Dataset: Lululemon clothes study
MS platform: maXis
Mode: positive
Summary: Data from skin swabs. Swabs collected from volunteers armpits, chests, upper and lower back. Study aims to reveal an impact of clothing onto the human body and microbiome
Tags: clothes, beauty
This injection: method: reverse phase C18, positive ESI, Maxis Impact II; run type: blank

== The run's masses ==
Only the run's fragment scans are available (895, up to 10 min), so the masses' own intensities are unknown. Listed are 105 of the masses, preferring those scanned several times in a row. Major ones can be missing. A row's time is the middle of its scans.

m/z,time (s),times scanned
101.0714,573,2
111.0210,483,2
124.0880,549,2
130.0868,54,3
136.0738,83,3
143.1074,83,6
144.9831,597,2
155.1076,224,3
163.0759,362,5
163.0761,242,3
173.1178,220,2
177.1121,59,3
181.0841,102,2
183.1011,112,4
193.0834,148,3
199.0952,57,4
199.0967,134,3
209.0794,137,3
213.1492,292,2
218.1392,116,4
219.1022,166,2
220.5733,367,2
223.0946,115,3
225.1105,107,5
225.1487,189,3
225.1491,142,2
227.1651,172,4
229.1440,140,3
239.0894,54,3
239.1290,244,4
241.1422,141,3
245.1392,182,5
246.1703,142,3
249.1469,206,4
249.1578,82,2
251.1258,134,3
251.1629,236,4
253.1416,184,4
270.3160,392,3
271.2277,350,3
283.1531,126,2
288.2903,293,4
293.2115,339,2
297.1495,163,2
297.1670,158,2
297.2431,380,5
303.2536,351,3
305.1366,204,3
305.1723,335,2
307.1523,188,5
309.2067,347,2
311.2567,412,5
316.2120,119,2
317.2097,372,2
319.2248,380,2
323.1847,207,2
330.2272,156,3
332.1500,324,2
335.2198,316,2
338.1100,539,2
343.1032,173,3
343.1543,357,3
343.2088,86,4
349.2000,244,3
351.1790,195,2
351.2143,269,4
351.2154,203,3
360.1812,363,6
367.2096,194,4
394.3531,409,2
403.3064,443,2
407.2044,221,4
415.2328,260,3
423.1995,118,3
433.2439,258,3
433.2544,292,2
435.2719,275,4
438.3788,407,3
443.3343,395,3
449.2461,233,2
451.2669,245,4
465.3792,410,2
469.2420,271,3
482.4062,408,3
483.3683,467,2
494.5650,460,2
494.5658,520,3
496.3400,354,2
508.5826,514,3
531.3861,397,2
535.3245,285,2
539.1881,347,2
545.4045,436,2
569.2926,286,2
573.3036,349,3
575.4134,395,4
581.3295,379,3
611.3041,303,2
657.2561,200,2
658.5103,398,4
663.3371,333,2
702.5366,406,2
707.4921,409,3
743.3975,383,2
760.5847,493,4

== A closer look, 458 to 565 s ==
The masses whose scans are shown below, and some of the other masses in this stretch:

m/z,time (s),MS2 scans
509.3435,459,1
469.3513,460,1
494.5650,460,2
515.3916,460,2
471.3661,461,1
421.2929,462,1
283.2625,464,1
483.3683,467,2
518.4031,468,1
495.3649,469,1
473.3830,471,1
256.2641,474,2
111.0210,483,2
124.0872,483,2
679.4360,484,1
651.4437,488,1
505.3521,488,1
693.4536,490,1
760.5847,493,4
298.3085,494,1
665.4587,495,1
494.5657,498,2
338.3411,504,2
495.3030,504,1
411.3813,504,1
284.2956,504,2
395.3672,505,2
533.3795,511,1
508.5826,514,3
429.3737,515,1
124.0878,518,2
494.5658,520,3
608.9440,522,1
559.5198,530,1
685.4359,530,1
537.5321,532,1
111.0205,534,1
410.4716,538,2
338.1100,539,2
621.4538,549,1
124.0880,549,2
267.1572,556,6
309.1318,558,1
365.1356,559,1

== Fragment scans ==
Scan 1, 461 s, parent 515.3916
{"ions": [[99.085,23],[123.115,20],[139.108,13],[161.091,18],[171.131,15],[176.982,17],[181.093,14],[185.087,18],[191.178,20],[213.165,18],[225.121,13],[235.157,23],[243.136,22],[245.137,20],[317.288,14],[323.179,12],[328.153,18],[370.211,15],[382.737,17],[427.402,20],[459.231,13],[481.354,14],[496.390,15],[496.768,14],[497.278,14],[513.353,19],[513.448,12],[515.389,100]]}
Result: Ion formula probably C27H56NaO7+. Another ion of the same compound would help confirm this. Much of the strong signal is not assigned to this ion.

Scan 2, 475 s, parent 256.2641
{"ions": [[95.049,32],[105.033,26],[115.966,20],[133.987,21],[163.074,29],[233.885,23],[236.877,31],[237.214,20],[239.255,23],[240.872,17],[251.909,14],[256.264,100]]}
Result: Ion formula probably C16H34NO+. This scan alone may not settle the call.

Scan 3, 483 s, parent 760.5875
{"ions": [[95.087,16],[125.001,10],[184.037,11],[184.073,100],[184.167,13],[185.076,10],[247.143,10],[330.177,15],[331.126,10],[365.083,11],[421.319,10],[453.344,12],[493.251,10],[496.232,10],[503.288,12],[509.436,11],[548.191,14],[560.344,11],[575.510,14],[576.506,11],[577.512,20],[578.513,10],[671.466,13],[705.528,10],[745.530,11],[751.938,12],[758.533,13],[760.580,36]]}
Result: PC 34:1, C42H82NO8P, [M+H]+; phosphatidylcholine by its class-specific fragments. Sum composition; the individual chains are not resolved.
Fragment ions: 760.580 C42H83NO8P+ precursor; 576.506 C33H71NO4P+; 509.436 C28H62O5P+; 247.143 C12H24O3P+; 184.073 C5H15NO4P+; 184.037 C4H11NO5P+; 125.001 C2H6O4P+; 95.087 C7H11+

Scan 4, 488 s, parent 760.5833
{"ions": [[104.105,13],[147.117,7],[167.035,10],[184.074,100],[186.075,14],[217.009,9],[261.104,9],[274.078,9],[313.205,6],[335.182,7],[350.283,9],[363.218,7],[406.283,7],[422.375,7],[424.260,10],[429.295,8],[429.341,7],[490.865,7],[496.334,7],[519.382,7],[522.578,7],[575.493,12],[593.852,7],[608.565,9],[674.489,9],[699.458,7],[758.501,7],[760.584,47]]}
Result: PC 34:1, C42H82NO8P, [M+H]+; phosphatidylcholine by its class-specific fragments. Sum composition; the individual chains are not resolved.
Fragment ions: 760.584 C42H83NO8P+ precursor; 608.565 C38H74NO4+; 519.382 C28H56O6P+; 429.295 C20H46O7P+; 422.375 C23H53NO3P+; 363.218 C21H31O5+; 217.009 C4H10O8P+; 186.075 C8H12NO4+; 167.035 C8H7O4+; 147.117 C11H15+

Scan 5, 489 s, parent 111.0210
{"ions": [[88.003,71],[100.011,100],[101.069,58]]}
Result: Ion formula probably C2H8O3P+. This scan alone may not settle the call. Much of the strong signal is not assigned to this ion.

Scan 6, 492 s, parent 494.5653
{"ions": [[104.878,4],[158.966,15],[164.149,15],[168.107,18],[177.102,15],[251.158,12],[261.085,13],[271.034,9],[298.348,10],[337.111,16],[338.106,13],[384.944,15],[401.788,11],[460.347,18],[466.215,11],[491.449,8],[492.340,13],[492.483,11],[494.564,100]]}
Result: Ion formula probably C34H72N+. This scan alone may not settle the call. Much of the strong signal is not assigned to this ion.

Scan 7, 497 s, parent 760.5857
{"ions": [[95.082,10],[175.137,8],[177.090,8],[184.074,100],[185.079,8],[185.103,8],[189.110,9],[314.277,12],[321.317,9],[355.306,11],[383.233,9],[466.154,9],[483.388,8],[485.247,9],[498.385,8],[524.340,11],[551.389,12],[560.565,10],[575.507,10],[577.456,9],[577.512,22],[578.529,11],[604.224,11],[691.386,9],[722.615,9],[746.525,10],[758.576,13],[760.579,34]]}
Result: Fragments are those of a phosphatidylcholine. Mass fits PC 34:1, C42H82NO8P, as [M+H]+.
Fragment ions: 577.456 C32H66O6P+; 575.507 C37H67O4+; 524.340 C25H51NO8P+; 321.317 C22H41O+; 189.110 C9H17O4+; 177.090 C11H13O2+

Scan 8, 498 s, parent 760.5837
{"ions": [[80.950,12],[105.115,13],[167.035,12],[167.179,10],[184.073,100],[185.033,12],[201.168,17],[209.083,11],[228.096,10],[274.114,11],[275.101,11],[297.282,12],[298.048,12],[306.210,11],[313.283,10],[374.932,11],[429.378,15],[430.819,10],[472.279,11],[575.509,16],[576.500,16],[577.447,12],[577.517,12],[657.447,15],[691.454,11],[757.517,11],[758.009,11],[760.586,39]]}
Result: [M+H]+ of PC 34:1, C42H82NO8P (rule-based lipid annotation). Sum composition; the individual chains are not resolved.
Fragment ions: 760.586 C42H83NO8P+ precursor; 576.500 C36H66NO4+; 575.509 C37H67O4+; 297.282 C19H37O2+; 209.083 C11H13O4+; 184.073 C5H15NO4P+; 167.179 C12H23+; 167.035 C8H7O4+

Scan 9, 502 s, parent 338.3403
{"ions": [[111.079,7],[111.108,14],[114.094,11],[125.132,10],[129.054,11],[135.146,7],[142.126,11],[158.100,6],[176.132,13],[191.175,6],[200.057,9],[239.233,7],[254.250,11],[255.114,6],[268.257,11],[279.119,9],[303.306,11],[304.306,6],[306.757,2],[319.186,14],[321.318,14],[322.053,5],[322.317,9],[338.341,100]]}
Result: Ion formula probably C22H44NO+.

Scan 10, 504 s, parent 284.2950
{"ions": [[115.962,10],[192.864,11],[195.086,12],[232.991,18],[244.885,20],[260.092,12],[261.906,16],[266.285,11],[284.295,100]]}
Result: Ion formula probably C18H38NO+.

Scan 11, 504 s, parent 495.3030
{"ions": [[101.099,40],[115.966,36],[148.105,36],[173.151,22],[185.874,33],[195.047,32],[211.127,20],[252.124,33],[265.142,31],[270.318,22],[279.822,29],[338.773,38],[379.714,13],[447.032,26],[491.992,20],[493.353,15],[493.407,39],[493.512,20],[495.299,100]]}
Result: Ion formula probably C29H45NaO3P+. Another ion of the same compound would help confirm this.

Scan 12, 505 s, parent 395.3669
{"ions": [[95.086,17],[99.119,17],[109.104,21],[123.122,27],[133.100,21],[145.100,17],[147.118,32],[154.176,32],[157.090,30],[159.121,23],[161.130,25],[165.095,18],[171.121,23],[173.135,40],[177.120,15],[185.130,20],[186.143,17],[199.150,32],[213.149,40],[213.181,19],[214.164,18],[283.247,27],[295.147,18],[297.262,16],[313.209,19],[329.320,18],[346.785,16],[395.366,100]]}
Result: Ion formula probably C29H47+. This scan alone may not settle the call. Much of the strong signal is not assigned to this ion.

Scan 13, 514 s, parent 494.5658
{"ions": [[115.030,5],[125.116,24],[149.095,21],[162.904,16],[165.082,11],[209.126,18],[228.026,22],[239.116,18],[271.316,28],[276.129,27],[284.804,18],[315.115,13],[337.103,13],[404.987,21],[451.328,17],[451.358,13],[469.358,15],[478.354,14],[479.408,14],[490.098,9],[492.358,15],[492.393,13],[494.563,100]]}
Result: Ion formula probably C34H72N+. This scan alone may not settle the call. Much of the strong signal is not assigned to this ion.

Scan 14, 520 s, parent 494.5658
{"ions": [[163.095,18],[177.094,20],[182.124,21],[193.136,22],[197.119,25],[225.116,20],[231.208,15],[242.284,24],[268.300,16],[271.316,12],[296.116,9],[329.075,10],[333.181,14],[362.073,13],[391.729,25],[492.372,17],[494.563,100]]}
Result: Ion formula probably C34H72N+. This scan alone may not settle the call.

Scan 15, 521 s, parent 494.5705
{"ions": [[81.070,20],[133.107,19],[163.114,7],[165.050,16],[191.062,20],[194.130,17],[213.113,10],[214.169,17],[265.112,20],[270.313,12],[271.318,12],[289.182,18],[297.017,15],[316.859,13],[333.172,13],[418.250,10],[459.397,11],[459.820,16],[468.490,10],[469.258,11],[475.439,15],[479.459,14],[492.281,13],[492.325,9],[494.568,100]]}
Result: Ion formula probably C34H72N+. This scan alone may not settle the call. Much of the strong signal is not assigned to this ion.

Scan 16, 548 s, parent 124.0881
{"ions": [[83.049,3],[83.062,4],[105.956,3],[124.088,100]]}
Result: Ion formula probably C6H10N3+. This scan alone may not settle the call. (p = 0.85).
Fragment ions: 124.088 C6H10N3+ precursor; 83.062 C4H7N2+

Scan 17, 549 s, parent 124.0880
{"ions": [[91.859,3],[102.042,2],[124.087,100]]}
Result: Ion formula probably C6H10N3+. This scan alone may not settle the call.

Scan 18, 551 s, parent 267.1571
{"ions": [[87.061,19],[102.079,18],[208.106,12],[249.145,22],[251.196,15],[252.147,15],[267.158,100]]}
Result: Ion formula probably C15H23O4+. This scan alone may not settle the call.

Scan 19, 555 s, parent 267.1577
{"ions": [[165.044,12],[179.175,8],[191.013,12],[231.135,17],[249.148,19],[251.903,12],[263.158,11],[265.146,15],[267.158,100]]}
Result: Ion formula probably C15H23O4+. This scan alone may not settle the call.

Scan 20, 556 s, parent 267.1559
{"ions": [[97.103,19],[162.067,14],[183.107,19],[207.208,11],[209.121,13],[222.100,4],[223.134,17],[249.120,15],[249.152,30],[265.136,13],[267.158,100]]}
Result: Ion formula probably C15H23O4+. This scan alone may not settle the call.

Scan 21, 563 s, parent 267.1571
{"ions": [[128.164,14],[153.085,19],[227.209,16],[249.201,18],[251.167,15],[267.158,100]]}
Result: Ion formula probably C15H23O4+. This scan alone may not settle the call.

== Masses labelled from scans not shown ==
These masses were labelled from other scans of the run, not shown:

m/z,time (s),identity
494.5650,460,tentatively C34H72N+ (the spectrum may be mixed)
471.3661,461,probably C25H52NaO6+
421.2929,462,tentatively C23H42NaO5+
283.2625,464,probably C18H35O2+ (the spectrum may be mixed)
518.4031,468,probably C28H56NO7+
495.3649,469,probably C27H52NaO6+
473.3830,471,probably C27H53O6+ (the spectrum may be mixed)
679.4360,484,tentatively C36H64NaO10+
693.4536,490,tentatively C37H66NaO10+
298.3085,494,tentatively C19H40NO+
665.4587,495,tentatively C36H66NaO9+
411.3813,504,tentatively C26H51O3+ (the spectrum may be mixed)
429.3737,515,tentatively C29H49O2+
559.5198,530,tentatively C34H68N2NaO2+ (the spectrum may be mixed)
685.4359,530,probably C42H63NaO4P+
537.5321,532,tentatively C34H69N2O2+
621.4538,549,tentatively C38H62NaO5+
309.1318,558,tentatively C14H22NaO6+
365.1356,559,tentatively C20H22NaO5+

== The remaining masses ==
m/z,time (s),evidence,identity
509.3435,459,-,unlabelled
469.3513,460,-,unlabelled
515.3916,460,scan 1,tentatively C27H56NaO7+ (the spectrum may be mixed)
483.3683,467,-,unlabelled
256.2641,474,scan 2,tentatively C16H34NO+
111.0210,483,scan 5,tentatively C2H8O3P+ (the spectrum may be mixed)
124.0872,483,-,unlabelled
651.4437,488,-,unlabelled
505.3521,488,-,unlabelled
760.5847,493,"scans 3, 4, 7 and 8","PC 34:1, C42H82NO8P [M+H]+"
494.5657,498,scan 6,tentatively C34H72N+ (the spectrum may be mixed)
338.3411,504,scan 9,tentatively C22H44NO+
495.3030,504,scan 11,tentatively C29H45NaO3P+
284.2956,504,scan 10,tentatively C18H38NO+
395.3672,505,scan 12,tentatively C29H47+ (the spectrum may be mixed)
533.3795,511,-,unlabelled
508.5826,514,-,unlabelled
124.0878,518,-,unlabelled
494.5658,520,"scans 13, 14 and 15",tentatively C34H72N+ (the spectrum may be mixed)
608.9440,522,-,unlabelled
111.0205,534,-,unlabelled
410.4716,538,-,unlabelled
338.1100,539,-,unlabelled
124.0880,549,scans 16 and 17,tentatively C6H10N3+
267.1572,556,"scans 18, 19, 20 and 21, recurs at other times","tentatively C15H23O4+ (perhaps background, or a peak's tail)"